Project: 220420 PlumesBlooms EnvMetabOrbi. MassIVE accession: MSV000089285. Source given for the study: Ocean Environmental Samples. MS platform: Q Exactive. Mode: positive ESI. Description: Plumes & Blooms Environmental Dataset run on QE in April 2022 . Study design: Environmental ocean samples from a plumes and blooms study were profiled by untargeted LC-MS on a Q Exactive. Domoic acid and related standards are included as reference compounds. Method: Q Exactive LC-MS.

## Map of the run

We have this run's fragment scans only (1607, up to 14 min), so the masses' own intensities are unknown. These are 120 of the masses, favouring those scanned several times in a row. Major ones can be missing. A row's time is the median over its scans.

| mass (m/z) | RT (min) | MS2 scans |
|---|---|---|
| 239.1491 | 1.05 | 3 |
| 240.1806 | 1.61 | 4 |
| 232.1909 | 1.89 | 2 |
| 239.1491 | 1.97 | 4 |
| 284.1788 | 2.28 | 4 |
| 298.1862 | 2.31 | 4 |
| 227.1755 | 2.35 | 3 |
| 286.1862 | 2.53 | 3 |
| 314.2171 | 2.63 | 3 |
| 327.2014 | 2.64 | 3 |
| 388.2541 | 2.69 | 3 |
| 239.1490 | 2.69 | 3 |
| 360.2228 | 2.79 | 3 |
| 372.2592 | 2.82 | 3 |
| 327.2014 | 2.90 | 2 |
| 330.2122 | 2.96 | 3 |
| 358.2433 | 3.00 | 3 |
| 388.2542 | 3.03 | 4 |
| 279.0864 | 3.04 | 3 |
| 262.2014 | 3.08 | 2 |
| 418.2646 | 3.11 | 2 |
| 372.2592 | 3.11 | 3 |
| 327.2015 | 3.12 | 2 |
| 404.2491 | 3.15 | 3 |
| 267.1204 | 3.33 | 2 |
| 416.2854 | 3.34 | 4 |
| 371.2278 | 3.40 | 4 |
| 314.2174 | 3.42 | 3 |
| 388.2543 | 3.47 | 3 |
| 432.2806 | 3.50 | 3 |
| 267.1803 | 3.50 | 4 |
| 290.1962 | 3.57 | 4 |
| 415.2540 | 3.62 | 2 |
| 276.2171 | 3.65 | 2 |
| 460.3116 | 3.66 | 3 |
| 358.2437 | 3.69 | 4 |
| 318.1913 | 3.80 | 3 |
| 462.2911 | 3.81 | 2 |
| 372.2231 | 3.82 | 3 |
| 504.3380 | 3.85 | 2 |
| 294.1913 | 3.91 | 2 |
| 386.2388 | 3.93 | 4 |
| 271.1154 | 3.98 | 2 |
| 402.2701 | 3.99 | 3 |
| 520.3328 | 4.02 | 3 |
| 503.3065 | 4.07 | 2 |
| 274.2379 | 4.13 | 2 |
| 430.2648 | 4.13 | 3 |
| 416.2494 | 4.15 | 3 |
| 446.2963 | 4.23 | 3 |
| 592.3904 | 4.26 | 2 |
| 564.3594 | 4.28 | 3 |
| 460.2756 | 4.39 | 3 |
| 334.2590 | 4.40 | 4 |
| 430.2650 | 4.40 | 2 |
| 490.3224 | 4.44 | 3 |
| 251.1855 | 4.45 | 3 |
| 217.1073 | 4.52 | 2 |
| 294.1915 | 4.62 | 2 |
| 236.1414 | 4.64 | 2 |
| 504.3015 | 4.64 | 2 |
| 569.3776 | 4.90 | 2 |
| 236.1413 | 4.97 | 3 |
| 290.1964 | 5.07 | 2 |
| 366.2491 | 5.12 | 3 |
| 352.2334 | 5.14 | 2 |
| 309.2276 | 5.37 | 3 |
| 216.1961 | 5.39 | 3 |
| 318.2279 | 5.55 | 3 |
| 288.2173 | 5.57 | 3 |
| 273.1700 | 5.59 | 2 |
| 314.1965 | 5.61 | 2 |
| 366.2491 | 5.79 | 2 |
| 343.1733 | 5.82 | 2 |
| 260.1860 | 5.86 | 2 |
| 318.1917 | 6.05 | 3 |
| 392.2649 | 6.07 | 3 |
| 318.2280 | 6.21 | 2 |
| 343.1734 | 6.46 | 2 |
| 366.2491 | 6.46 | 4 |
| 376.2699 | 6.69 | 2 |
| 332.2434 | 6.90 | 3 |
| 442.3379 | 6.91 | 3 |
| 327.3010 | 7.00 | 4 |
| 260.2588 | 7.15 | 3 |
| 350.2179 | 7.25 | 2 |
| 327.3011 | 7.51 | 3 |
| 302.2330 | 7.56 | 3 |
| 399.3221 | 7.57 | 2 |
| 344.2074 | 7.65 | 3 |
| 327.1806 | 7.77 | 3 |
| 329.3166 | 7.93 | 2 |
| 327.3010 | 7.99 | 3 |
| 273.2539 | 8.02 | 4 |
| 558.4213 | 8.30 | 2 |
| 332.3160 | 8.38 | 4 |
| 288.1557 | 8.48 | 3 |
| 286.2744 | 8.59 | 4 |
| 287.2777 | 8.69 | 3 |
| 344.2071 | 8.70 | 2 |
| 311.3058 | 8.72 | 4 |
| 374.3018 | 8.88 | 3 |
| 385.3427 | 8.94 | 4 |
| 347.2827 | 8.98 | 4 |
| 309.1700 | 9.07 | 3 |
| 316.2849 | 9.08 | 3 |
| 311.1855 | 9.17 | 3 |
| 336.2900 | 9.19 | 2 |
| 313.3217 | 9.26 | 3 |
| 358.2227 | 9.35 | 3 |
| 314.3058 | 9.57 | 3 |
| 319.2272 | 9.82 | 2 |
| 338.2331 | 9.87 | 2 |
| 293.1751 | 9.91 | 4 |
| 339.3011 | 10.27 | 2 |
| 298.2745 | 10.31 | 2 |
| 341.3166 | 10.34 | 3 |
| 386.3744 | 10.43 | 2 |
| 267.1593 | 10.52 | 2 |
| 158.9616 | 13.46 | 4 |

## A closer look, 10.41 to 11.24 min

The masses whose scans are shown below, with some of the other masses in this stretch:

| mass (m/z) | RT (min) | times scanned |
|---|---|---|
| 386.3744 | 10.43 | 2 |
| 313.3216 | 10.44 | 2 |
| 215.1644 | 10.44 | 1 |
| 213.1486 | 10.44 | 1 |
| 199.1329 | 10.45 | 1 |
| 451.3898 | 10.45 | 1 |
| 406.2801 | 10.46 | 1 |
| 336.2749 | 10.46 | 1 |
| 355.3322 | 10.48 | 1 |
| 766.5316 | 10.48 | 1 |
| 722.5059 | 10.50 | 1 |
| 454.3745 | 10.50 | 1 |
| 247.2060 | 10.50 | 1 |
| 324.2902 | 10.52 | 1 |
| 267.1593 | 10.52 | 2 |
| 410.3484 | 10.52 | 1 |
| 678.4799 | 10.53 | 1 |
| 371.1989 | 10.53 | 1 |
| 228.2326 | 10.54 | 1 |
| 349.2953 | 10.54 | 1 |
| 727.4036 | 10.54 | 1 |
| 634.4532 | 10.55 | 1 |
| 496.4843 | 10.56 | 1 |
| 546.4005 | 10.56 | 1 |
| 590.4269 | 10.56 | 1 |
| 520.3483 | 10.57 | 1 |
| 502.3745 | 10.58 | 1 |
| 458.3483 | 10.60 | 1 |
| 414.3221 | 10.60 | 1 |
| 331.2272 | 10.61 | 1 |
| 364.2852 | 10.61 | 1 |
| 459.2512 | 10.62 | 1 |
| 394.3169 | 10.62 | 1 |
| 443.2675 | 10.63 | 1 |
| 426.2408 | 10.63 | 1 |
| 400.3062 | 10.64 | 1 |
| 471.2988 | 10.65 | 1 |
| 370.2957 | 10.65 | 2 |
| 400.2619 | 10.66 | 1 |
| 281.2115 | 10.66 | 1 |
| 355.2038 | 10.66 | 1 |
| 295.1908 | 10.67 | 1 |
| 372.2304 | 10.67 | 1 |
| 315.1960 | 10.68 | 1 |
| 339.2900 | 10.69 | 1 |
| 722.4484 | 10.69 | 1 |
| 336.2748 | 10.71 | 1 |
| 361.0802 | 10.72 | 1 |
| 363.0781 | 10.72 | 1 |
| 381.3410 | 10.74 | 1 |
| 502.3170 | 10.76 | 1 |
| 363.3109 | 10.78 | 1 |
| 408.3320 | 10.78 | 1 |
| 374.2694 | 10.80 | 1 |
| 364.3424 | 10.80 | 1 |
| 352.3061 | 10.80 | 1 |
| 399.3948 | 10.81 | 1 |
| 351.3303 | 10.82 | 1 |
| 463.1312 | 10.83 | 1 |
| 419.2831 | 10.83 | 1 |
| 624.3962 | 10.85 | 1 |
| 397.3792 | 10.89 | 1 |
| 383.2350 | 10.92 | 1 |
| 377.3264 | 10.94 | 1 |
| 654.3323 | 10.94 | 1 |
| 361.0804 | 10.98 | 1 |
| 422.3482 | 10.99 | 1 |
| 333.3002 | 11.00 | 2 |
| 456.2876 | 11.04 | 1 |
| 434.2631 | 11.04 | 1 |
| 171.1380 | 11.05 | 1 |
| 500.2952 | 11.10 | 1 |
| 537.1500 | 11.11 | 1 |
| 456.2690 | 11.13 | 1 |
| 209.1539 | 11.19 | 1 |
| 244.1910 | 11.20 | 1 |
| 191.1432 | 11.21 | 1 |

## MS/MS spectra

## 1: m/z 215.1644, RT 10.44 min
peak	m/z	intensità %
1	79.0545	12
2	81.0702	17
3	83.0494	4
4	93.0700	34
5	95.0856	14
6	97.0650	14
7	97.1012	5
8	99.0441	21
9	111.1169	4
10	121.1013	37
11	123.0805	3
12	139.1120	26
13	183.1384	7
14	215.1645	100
Ion formula C12H23O3+; adduct and structure open. Confidence 0.96.
Peaks: 79.0545 C6H7+; 81.0702 C6H9+; 83.0494 C5H7O+; 93.0700 C7H9+; 95.0856 C7H11+; 97.0650 C6H9O+; 97.1012 C7H13+; 99.0441 C5H7O2+; 111.1169 C8H15+; 121.1013 C9H13+; 139.1120 C9H15O+; 183.1384 C11H19O2+; 215.1645 precursor
Candidates for C12H22O3 [M+H]+, with the chance of each: 0.19 C=CCCCCCCC(=O)OCCOC (in silico); 0.81 none of these

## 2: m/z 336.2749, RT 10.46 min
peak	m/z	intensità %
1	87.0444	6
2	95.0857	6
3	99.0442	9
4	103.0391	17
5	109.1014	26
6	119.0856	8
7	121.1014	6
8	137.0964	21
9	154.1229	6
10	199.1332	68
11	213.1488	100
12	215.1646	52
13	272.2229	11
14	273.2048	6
Tentative composition C17H38NO5+. A better scan would help confirm this. Much of the strong signal is not assigned to this ion.

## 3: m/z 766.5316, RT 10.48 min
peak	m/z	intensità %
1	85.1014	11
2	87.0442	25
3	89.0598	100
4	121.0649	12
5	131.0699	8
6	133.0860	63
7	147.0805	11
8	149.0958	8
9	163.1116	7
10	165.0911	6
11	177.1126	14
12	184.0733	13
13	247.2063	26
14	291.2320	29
Tentatively CCCCCCCCCc1ccc(OCCOCCOCCOCCOCCOCCOCCOCCOCCOCCOCCOCCO)cc1 or a related isomer (C39H72O13, [M+NH4]+). Confidence 0.52.
Peaks: 85.1014 C6H13+; 87.0442 C4H7O2+; 89.0598 C4H9O2+; 121.0649 C8H9O+; 131.0699 C6H11O3+; 133.0860 C6H13O3+; 147.0805 C10H11O+; 149.0958 C10H13O+; 163.1116 C11H15O+; 165.0911 C10H13O2+; 177.1126 C8H17O4+; 247.2063 C17H27O+; 291.2320 C19H31O2+
Candidates for C39H72O13 [M+NH4]+, with the chance of each: 0.33 CCCCCCCCCc1ccc(OCCOCCOCCOCCOCCOCCOCCOCCOCCOCCOCCOCCO)cc1; 0.04 CCCCCCC(C)(C)c1ccc(OCCOCCOCCOCCOCCOCCOCCOCCOCCOCCOCCOCCO)cc1; 0.63 none of these

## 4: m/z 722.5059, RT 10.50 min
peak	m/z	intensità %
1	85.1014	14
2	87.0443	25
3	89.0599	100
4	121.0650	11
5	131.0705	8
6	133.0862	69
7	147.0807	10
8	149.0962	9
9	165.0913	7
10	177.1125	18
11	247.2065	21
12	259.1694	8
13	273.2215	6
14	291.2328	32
Tentatively CCCCCCCCCc1ccc(OCCOCCOCCOCCOCCOCCOCCOCCOCCOCCOCCO)cc1 or a related isomer (C37H68O12, [M+NH4]+). Confidence 0.52.
Peaks: 85.1014 C6H13+; 87.0443 C4H7O2+; 89.0599 C4H9O2+; 121.0650 C8H9O+; 131.0705 C6H11O3+; 133.0862 C6H13O3+; 147.0807 C10H11O+; 149.0962 C10H13O+; 165.0913 C10H13O2+; 177.1125 C8H17O4+; 247.2065 C17H27O+; 259.1694 C17H23O2+; 273.2215 C19H29O+; 291.2328 C19H31O2+
Candidates for C37H68O12 [M+NH4]+, with the chance of each: 0.37 CCCCCCCCCc1ccc(OCCOCCOCCOCCOCCOCCOCCOCCOCCOCCOCCO)cc1; 0.11 CCCCCCC(C)(C)c1ccc(OCCOCCOCCOCCOCCOCCOCCOCCOCCOCCOCCO)cc1; 0.06 CCC(C)CCC(CC)c1ccc(OCCOCCOCCOCCOCCOCCOCCOCCOCCOCCOCCO)cc1; 0.46 none of these

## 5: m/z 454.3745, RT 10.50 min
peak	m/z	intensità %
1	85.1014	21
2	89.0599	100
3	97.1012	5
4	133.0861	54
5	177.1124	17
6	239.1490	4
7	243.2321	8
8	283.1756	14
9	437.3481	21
Tentatively CCCCCCCCCCCOCCOCCOCCOCCOCCOCCO or a related isomer (C23H48O7, [M+NH4]+). Confidence 0.66. Likely class: Organooxygen compounds.
Peaks: 85.1014 C6H13+; 89.0599 C4H9O2+; 97.1012 C7H13+; 133.0861 C6H13O3+; 177.1124 C8H17O4+; 239.1490 C10H23O6+; 243.2321 C15H31O2+; 283.1756 C12H27O7+; 437.3481 C23H49O7+

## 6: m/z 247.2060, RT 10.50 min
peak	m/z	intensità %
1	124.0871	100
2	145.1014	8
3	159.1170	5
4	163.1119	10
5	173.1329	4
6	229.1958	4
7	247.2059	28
Ion formula C17H27O+; adduct and structure open. Possibly formed in the source.

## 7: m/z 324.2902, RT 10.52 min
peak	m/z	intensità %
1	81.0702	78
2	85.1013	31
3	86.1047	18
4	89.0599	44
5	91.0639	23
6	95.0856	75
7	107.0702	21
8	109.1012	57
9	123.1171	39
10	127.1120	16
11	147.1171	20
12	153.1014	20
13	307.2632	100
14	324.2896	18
Tentative composition C20H38NO2+. This ion alone may not settle the call. Confidence 0.73.
Peaks: 81.0702 C6H9+; 85.1013 C6H13+; 95.0856 C7H11+; 109.1012 C8H13+; 123.1171 C9H15+; 127.1120 C8H15O+; 147.1171 C11H15+; 307.2632 C20H35O2+; 324.2896 precursor

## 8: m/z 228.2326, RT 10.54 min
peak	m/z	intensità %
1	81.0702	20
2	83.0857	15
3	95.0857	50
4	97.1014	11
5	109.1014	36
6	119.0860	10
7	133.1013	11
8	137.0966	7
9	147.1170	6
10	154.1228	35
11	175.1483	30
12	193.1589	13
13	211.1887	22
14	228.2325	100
Ion formula C14H30NO+; adduct and structure open. Confidence 0.97.
Peaks: 81.0702 C6H9+; 83.0857 C6H11+; 95.0857 C7H11+; 97.1014 C7H13+; 109.1014 C8H13+; 228.2325 precursor

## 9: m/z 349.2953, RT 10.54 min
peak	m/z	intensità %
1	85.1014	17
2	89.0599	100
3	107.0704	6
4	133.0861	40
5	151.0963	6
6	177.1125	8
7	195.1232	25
Likely formula C19H40O5 ([M+H]+, ion C19H41O5+). Confidence 0.98. Likely class: Organooxygen compounds.
Peaks: 85.1014 C6H13+; 107.0704 C4H11O3+; 151.0963 C6H15O4+; 195.1232 C8H19O5+

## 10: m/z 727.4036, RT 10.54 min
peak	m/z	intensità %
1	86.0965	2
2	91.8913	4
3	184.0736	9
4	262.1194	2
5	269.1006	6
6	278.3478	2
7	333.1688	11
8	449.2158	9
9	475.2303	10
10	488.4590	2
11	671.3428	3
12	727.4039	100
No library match. Formula: undetermined. Neutral losses: C4H8 to 671.3428. Small ions: 86.0965 C5H12N+.

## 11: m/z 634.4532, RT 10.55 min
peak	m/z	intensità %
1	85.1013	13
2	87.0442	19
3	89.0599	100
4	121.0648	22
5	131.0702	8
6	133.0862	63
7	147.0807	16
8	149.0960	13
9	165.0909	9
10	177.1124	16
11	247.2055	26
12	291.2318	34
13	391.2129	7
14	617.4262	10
[M+NH4]+ of C33H60O10. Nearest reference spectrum Nonoxynol-9, CCCCCCCCCc1ccc(OCCOCCOCCOCCOCCOCCOCCOCCOCCO)cc1; the fit is partial, so an isomer is as likely.
Peaks: 85.1013 C6H13+; 87.0442 C4H7O2+; 89.0599 C4H9O2+; 121.0648 C8H9O+; 131.0702 C6H11O3+; 133.0862 C6H13O3+; 147.0807 C10H11O+; 149.0960 C10H13O+; 165.0909 C10H13O2+; 177.1124 C8H17O4+; 247.2055 C17H27O+; 291.2318 C19H31O2+; 617.4262 C33H61O10+

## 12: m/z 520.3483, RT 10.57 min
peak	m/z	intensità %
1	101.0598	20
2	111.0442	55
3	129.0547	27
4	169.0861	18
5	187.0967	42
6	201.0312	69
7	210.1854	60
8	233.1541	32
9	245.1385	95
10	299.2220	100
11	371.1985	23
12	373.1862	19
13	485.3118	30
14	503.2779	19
Ion formula C26H50NO9+; adduct and structure open. Confidence 0.99.
Peaks: 101.0598 C5H9O2+; 111.0442 C6H7O2+; 129.0547 C6H9O3+; 169.0861 C9H13O3+; 187.0967 C9H15O4+; 210.1854 C13H24NO+; 233.1541 C15H21O2+; 245.1385 C12H21O5+; 299.2220 C17H31O4+; 485.3118 C26H45O8+

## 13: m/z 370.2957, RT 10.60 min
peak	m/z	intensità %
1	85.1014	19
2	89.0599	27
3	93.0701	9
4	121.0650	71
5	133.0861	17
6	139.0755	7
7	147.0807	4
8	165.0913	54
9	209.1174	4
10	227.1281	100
Likely formula C21H36O4 ([M+NH4]+, ion C21H40NO4+). Confidence 0.99.
Peaks: 85.1014 C6H13+; 93.0701 C7H9+; 121.0650 C8H9O+; 139.0755 C8H11O2+; 147.0807 C10H11O+; 165.0913 C10H13O2+; 227.1281 C12H19O4+
Candidates for C21H36O4 [M+NH4]+, with the chance of each: 0.29 CCCCCCC(C)(C)c1ccc(OCCOCCOCCO)cc1; 0.71 none of these

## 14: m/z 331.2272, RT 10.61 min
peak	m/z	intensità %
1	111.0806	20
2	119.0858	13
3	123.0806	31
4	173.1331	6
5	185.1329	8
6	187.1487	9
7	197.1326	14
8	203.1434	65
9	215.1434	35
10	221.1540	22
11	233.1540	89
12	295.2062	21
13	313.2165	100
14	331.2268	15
Ion formula C21H31O3+; adduct and structure open. Confidence 1.00.
Peaks: 111.0806 C7H11O+; 119.0858 C9H11+; 123.0806 C8H11O+; 173.1331 C13H17+; 185.1329 C14H17+; 187.1487 C14H19+; 197.1326 C15H17+; 203.1434 C14H19O+; 215.1434 C15H19O+; 221.1540 C14H21O2+; 233.1540 C15H21O2+; 295.2062 C21H27O+; 313.2165 C21H29O2+; 331.2268 precursor

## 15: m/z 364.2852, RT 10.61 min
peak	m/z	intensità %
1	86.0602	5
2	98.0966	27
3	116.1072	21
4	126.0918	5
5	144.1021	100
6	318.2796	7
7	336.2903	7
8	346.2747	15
Ion formula C22H38NO3+; adduct and structure open. Confidence 0.99.
Peaks: 86.0602 C4H8NO+; 98.0966 C6H12N+; 116.1072 C6H14NO+; 126.0918 C7H12NO+; 144.1021 C7H14NO2+; 318.2796 C21H36NO+; 336.2903 C21H38NO2+; 346.2747 C22H36NO2+

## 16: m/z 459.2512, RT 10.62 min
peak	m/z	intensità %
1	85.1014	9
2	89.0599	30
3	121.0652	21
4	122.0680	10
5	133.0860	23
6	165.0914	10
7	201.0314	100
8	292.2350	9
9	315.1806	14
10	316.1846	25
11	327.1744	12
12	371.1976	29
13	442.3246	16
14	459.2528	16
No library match. Formula: undetermined. Small ions: 165.0914 C10H13O2+, 133.0860 C6H13O3+, 121.0652 C8H9O+, 89.0599 C4H9O2+, 85.1014 C6H13+. Commonly read as 133.0860 (polyethylene glycol unit), 89.0599 (polyethylene glycol unit), though other structures fit.

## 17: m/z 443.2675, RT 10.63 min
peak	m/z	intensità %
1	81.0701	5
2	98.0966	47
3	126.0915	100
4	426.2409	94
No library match. Candidate ion formulas, none certain: C27H36N2NaO2+ 0.58; C23H40ClN2O4+ 0.15. Top candidate: [M+Na]+ of C27H36N2O2. Assuming C27H36N2NaO2+: peaks explained: 426.2409 C27H33NNaO2+, 126.0915 C7H12NO+, 98.0966 C6H12N+, 81.0701 C6H9+. Neutral losses: NH3 to 426.2409.

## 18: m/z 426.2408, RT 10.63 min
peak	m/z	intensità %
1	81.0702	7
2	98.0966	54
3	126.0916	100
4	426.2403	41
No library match. Candidate ion formulas, none certain: C22H37NO5P+ 0.78; C27H33NNaO2+ 0.08. Top candidate: [M+H]+ of C22H36NO5P. Assuming C22H37NO5P+: peaks explained: 126.0916 C7H12NO+, 98.0966 C6H12N+, 81.0702 C6H9+.

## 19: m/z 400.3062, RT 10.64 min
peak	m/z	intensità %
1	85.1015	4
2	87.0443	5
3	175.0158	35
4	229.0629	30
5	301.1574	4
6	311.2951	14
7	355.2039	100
Ion formula C22H42NO5+; adduct and structure open. A better scan would help confirm this. Much of the strong signal is not assigned to this ion.

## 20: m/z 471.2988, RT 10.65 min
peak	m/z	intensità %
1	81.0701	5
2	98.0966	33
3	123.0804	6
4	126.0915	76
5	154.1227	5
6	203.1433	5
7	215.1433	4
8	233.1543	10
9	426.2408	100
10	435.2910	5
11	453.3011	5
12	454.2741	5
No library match. Formula: undetermined. Neutral losses: C2H7N to 426.2408. Small ions: 154.1227 C9H16NO+, 126.0915 C7H12NO+, 123.0804 C8H11O+, 98.0966 C6H12N+, 81.0701 C6H9+.

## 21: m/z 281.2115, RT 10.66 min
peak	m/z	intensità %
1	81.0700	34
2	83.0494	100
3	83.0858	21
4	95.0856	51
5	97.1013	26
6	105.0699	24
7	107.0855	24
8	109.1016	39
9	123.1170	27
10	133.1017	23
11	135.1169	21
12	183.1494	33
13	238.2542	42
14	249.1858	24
Likely formula C17H28O3 ([M+H]+, ion C17H29O3+). Confidence 0.73.
Peaks: 81.0700 C6H9+; 83.0494 C5H7O+; 83.0858 C6H11+; 95.0856 C7H11+; 97.1013 C7H13+; 105.0699 C8H9+; 107.0855 C8H11+; 109.1016 C8H13+; 123.1170 C9H15+; 133.1017 C10H13+; 135.1169 C10H15+; 249.1858 C16H25O2+
Candidates for C17H28O3 [M+H]+, with the chance of each: 0.07 COC(=O)CCC1C(=O)CCC2C(C)(C)CCCC12C; 0.03 juvenile hormone II, CCC1(C)OC1CCC(C)=CCCC(C)=CC(=O)OC; 0.90 none of these

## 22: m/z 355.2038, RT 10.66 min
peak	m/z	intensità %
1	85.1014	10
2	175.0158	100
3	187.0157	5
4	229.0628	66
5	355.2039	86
Likely formula C19H31O4P ([M+H]+, ion C19H32O4P+). Confidence 0.93.
Peaks: 85.1014 C6H13+; 175.0158 C6H8O4P+; 187.0157 C7H8O4P+; 229.0628 C10H14O4P+; 355.2039 precursor

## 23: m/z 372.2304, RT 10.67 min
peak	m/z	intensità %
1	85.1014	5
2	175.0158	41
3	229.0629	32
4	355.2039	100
Elutes with scan 22, and the two masses fit one molecule, C19H31O4P, as [M+H]+ there and [M+NH4]+ here. So this ion is probably C19H35NO4P+.
Peaks: 85.1014 C6H13+; 175.0158 C6H8O4P+; 229.0629 C10H14O4P+; 355.2039 C19H32O4P+

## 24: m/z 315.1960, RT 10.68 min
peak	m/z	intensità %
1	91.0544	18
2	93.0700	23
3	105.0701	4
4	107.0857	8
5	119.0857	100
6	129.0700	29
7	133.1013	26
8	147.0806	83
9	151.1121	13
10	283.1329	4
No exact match. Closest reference: Allethrin, C=CCC1=C(C)C(OC(=O)C2C(C=C(C)C)C2(C)C)CC1=O ([M+H]+ 303.1955), shifted by +12.0000 (+C). 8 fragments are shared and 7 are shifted. That gives C20H26O3 ([M+H]+). The link is tentative.
Peaks: 91.0544 C7H7+; 93.0700 C7H9+; 105.0701 C8H9+; 107.0857 C8H11+; 119.0857 C9H11+; 129.0700 C10H9+; 133.1013 C10H13+; 147.0806 C10H11O+; 151.1121 C10H15O+

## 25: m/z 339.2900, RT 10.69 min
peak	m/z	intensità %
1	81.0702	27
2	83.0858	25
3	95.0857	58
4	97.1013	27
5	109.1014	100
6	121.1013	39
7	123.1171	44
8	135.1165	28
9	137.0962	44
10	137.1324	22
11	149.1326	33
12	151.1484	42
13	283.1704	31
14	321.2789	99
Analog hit: FA 20:2 | [M+H]+ | delta +30.0106 | +CH2O. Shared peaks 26, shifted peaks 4. Formula C21H38O3, [M+H]+. The formula is firmer than the structure.
Peaks: 81.0702 C6H9+; 83.0858 C6H11+; 95.0857 C7H11+; 97.1013 C7H13+; 109.1014 C8H13+; 121.1013 C9H13+; 123.1171 C9H15+; 135.1165 C10H15+; 137.0962 C9H13O+; 137.1324 C10H17+; 149.1326 C11H17+; 151.1484 C11H19+; 321.2789 C21H37O2+

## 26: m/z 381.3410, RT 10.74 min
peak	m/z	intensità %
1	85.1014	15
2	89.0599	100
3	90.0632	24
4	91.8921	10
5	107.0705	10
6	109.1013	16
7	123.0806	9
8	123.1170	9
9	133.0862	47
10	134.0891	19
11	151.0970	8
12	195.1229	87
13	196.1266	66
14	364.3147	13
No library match. Formula: undetermined. Neutral losses: NH3 to 364.3147. Small ions: 151.0970 C6H15O4+, 133.0862 C6H13O3+, 123.1170 C9H15+, 123.0806 C8H11O+, 109.1013 C8H13+, 107.0705 C4H11O3+, 89.0599 C4H9O2+, 85.1014 C6H13+. Commonly read as 133.0862 (polyethylene glycol unit), 89.0599 (polyethylene glycol unit), though other structures fit.

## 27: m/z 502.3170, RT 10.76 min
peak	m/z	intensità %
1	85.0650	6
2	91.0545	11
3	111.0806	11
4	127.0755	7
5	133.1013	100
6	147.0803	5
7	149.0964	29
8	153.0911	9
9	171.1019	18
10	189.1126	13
[M+NH4]+ of C29H40O6; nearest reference CCCc1ccc(C2OC(C(O)CO)C3OC(c4ccc(CCC)cc4)OC(CCC)C3O2)cc1, or a close isomer. (Benzenoids > Benzene and substituted derivatives).
Peaks: 85.0650 C5H9O+; 91.0545 C7H7+; 133.1013 C10H13+; 147.0803 C10H11O+; 149.0964 C10H13O+; 153.0911 C9H13O2+; 171.1019 C9H15O3+; 189.1126 C9H17O4+

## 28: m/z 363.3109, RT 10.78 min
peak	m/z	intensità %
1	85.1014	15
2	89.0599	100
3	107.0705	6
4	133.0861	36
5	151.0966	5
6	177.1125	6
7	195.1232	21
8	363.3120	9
Ion formula C20H43O5+; adduct and structure open. Confidence 1.00.
Peaks: 85.1014 C6H13+; 107.0705 C4H11O3+; 151.0966 C6H15O4+; 195.1232 C8H19O5+; 363.3120 precursor

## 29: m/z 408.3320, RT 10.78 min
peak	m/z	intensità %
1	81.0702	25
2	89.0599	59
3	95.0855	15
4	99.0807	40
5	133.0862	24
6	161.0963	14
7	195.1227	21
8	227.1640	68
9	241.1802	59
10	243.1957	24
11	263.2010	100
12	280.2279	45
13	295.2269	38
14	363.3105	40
Likely formula C21H42O6 ([M+NH4]+, ion C21H46NO6+). A better scan would help confirm this. Confidence 0.87.
Peaks: 81.0702 C6H9+; 95.0855 C7H11+; 99.0807 C6H11O+; 161.0963 C11H13O+; 195.1227 C8H19O5+; 295.2269 C18H31O3+; 363.3105 C20H43O5+
Candidates for C21H42O6 [M+NH4]+, with the chance of each: 0.29 2-[2-[2-(2-tridecoxyethoxy)ethoxy]ethoxy]acetic acid, CCCCCCCCCCCCCOCCOCCOCCOCC(=O)O; 0.71 none of these

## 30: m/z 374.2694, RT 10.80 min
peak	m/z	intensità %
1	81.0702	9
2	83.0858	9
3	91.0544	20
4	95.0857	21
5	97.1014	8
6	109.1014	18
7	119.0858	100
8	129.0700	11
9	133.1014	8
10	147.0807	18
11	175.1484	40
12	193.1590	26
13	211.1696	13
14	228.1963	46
Likely formula C23H35NO3 ([M+H]+, ion C23H36NO3+). Confidence 0.86.
Peaks: 81.0702 C6H9+; 83.0858 C6H11+; 91.0544 C7H7+; 95.0857 C7H11+; 97.1014 C7H13+; 109.1014 C8H13+; 119.0858 C9H11+; 129.0700 C10H9+; 133.1014 C10H13+; 147.0807 C10H11O+; 175.1484 C13H19+; 193.1590 C13H21O+; 211.1696 C13H23O2+; 228.1963 C13H26NO2+

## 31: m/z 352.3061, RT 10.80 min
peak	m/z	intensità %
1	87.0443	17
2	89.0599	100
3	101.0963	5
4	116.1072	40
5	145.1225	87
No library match. Formula: undetermined. Small ions: 145.1225 C8H17O2+, 116.1072 C6H14NO+, 101.0963 C6H13O+, 89.0599 C4H9O2+, 87.0443 C4H7O2+. Commonly read as 89.0599 (polyethylene glycol unit), though other structures fit.

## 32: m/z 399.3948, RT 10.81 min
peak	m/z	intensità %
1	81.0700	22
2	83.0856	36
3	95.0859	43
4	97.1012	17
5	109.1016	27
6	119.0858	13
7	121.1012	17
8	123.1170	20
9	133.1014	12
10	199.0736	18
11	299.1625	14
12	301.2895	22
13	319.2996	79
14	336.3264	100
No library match. Candidate ion formulas, none certain: C24H51N2O2+ 0.24. Small ions: 133.1014 C10H13+, 123.1170 C9H15+, 121.1012 C9H13+, 119.0858 C9H11+, 109.1016 C8H13+, 97.1012 C7H13+, 95.0859 C7H11+, 83.0856 C6H11+, 81.0700 C6H9+.

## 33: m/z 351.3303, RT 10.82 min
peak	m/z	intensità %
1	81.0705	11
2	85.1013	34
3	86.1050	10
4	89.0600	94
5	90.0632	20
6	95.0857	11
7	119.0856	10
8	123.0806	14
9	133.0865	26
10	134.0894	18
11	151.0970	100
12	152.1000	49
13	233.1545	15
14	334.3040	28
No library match. Formula: undetermined. Neutral losses: NH3 to 334.3040. Small ions: 151.0970 C6H15O4+, 133.0865 C6H13O3+, 123.0806 C8H11O+, 119.0856 C9H11+, 95.0857 C7H11+, 89.0600 C4H9O2+, 85.1013 C6H13+, 81.0705 C6H9+. Commonly read as 133.0865 (polyethylene glycol unit), 89.0600 (polyethylene glycol unit), though other structures fit.

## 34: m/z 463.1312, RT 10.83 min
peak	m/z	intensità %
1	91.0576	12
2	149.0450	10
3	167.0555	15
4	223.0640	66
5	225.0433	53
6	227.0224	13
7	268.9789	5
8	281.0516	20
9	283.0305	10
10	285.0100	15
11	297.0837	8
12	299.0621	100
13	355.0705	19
Level 2: C23H25F3N2O5S | [M+H-2H2O]+ | CC1CN(c2ccc(OC(F)(F)F)cc2)CC(C)N1S(=O)(=O)c1cccc2c1CC(C(=O)O)C2.
Peaks: 91.0576 C4H11S+; 281.0516 C16H7F2N2O+; 283.0305 C15H9NO3S+•; 299.0621 C16H9F2N2O2+

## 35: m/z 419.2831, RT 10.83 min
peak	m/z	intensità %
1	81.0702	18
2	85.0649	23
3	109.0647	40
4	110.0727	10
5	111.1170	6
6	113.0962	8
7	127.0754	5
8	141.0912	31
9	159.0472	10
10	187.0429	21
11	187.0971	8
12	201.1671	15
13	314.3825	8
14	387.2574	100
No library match. Candidate ion formulas, none certain: C22H43O5S+ 0.46. Neutral losses: CH4O to 387.2574. Small ions: 141.0912 C8H13O2+, 127.0754 C7H11O2+, 113.0962 C7H13O+, 111.1170 C8H15+, 109.0647 C7H9O+, 85.0649 C5H9O+, 81.0702 C6H9+.

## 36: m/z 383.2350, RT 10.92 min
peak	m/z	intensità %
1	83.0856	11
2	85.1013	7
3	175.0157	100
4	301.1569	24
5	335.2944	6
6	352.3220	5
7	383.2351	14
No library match. Candidate ion formulas, none certain: C21H36O4P+ 0.40; C26H32NaO+ 0.08. Small ions: 85.1013 C6H13+, 83.0856 C6H11+.

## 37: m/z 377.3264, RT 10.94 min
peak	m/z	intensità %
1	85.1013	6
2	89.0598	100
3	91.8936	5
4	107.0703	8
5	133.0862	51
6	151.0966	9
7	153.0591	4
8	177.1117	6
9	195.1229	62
Likely formula C21H44O5 ([M+H]+, ion C21H45O5+). Confidence 0.97. Likely class: Organooxygen compounds.
Peaks: 85.1013 C6H13+; 107.0703 C4H11O3+; 151.0966 C6H15O4+; 195.1229 C8H19O5+
Candidates for C21H44O5 [M+H]+, with the chance of each: 0.46 2-[2-[2-(2-tridecoxyethoxy)ethoxy]ethoxy]ethanol, CCCCCCCCCCCCCOCCOCCOCCOCCO; 0.03 2-[2-[2-[2-(11-methyldodecoxy)ethoxy]ethoxy]ethoxy]ethanol, CC(C)CCCCCCCCCCOCCOCCOCCOCCO; 0.51 none of these

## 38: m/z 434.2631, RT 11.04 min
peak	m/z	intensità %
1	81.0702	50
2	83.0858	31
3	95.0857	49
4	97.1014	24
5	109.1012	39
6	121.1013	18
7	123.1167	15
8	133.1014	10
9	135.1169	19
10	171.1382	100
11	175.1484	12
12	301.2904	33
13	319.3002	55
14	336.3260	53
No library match. Formula: undetermined. Small ions: 171.1382 C10H19O2+, 135.1169 C10H15+, 133.1014 C10H13+, 123.1167 C9H15+, 121.1013 C9H13+, 109.1012 C8H13+, 97.1014 C7H13+, 95.0857 C7H11+, 83.0858 C6H11+, 81.0702 C6H9+.

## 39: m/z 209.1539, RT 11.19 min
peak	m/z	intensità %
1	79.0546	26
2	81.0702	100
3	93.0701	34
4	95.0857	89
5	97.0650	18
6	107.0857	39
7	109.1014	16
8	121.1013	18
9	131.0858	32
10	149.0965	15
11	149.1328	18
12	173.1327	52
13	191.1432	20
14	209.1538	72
Ion formula C13H21O2+; adduct and structure open. Confidence 1.00.
Peaks: 79.0546 C6H7+; 81.0702 C6H9+; 93.0701 C7H9+; 95.0857 C7H11+; 97.0650 C6H9O+; 107.0857 C8H11+; 109.1014 C8H13+; 121.1013 C9H13+; 131.0858 C10H11+; 149.0965 C10H13O+; 149.1328 C11H17+; 173.1327 C13H17+; 191.1432 C13H19O+; 209.1538 precursor

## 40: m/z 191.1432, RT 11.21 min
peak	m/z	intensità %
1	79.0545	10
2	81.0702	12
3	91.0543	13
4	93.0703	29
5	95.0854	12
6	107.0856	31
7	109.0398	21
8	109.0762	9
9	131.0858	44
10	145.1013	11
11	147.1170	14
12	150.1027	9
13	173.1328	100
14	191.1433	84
Ion formula C13H19O+; adduct and structure open. Confidence 1.00.
Peaks: 79.0545 C6H7+; 81.0702 C6H9+; 91.0543 C7H7+; 93.0703 C7H9+; 95.0854 C7H11+; 107.0856 C8H11+; 131.0858 C10H11+; 145.1013 C11H13+; 147.1170 C11H15+; 173.1328 C13H17+; 191.1433 precursor

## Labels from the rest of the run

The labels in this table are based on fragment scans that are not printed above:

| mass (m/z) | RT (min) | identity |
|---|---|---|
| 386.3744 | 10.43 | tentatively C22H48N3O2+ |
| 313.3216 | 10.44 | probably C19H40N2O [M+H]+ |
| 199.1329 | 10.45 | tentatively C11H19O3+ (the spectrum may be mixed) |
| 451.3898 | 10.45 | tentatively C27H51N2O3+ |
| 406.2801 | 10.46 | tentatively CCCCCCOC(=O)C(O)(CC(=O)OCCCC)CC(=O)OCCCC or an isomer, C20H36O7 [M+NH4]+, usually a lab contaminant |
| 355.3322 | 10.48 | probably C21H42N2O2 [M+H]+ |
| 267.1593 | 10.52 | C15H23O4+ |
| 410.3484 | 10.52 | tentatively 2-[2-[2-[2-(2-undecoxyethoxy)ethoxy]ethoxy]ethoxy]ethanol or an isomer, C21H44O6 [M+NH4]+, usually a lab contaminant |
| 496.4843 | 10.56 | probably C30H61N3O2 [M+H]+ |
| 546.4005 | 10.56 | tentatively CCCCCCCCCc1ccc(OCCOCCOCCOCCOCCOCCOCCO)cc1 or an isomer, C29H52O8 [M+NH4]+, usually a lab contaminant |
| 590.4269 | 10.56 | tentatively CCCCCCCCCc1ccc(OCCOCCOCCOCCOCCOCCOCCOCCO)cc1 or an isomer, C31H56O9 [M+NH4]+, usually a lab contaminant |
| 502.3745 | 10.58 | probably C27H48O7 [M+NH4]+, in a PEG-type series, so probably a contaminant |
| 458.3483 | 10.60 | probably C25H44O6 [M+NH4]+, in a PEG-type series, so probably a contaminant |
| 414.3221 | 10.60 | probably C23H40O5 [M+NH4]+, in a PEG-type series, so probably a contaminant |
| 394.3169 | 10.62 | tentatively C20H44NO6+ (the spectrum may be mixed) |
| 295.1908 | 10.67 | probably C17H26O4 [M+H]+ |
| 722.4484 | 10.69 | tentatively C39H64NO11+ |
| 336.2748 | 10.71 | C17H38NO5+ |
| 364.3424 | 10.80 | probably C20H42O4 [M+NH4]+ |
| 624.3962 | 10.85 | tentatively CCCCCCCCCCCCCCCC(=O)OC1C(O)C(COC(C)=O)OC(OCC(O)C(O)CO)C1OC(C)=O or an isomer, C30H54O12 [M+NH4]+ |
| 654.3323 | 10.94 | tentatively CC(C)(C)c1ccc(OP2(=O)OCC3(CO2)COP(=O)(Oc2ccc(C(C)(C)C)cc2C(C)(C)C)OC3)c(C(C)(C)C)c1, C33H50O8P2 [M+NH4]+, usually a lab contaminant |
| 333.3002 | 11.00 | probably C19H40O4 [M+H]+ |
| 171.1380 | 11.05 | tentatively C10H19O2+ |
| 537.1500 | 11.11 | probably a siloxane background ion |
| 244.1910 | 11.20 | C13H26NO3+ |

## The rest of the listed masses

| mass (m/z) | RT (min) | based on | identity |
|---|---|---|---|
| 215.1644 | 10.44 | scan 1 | C12H23O3+ |
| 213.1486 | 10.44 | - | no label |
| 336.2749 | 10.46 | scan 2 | tentatively C17H38NO5+ (the spectrum may be mixed) |
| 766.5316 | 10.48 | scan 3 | tentatively CCCCCCCCCc1ccc(OCCOCCOCCOCCOCCOCCOCCOCCOCCOCCOCCOCCO)cc1 or an isomer, C39H72O13 [M+NH4]+, usually a lab contaminant |
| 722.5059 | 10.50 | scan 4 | tentatively CCCCCCCCCc1ccc(OCCOCCOCCOCCOCCOCCOCCOCCOCCOCCOCCO)cc1 or an isomer, C37H68O12 [M+NH4]+, usually a lab contaminant |
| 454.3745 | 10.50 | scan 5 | tentatively CCCCCCCCCCCOCCOCCOCCOCCOCCOCCO or an isomer, C23H48O7 [M+NH4]+, usually a lab contaminant |
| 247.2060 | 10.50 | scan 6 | probably C17H27O+ |
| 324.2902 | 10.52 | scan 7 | tentatively C20H38NO2+ |
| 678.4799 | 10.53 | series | likely a PEG-type polymer or detergent, in a series with steps of C2H4O |
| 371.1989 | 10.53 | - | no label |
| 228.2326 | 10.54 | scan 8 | C14H30NO+ |
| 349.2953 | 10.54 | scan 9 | probably C19H40O5 [M+H]+ |
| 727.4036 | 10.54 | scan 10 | no label |
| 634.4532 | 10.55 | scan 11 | tentatively Nonoxynol-9 or an isomer, C33H60O10 [M+NH4]+, usually a lab contaminant |
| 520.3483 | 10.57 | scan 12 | C26H50NO9+ |
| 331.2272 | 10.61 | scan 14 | C21H31O3+ |
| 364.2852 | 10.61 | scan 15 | C22H38NO3+ |
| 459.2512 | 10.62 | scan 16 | no label |
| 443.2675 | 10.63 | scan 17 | no label |
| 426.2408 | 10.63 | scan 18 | no label |
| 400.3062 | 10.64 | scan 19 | probably C22H42NO5+ (the spectrum may be mixed) |
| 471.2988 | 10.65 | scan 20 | no label |
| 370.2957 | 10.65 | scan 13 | probably C21H36O4 [M+NH4]+, in a PEG-type series, so probably a contaminant |
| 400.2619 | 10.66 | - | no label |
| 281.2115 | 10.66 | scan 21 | probably C17H28O3 [M+H]+ |
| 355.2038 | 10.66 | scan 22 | probably C19H31O4P [M+H]+ |
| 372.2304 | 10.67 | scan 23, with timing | probably [M+NH4]+ of the molecule that gives 355.2038 (C19H31O4P) |
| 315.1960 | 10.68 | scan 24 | probably C20H26O3 [M+H]+ |
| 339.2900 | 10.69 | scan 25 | probably C21H38O3 [M+H]+ |
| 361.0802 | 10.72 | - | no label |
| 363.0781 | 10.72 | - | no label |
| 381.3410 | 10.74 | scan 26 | no label |
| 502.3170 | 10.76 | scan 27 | tentatively CCCc1ccc(C2OC(C(O)CO)C3OC(c4ccc(CCC)cc4)OC(CCC)C3O2)cc1 or an isomer, C29H40O6 [M+NH4]+ |
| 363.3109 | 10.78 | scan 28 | C20H43O5+ |
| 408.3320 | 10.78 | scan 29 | probably C21H42O6 [M+NH4]+ |
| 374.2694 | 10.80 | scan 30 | probably C23H35NO3 [M+H]+ |
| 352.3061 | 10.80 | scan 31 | no label |
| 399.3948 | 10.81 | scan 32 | no label |
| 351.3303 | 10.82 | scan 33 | no label |
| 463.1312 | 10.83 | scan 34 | putatively CC1CN(c2ccc(OC(F)(F)F)cc2)CC(C)N1S(=O)(=O)c1cccc2c1CC(C(=O)O)C2, C23H25F3N2O5S [M+H-2H2O]+ |
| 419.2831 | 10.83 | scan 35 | no label |
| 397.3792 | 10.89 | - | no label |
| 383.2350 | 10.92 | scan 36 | no label |
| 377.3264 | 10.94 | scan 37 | probably C21H44O5 [M+H]+ |
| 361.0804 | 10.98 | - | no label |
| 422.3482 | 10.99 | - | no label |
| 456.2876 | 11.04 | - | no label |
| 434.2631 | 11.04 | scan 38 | no label |
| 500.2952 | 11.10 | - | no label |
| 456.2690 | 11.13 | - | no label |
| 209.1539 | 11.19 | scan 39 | C13H21O2+ |
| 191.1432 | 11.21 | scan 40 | C13H19O+ |

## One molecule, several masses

- At 10.66 min, 2 masses probably come from one molecule, C19H31O4P: 355.2038 [M+H]+ and 372.2304 [M+NH4]+.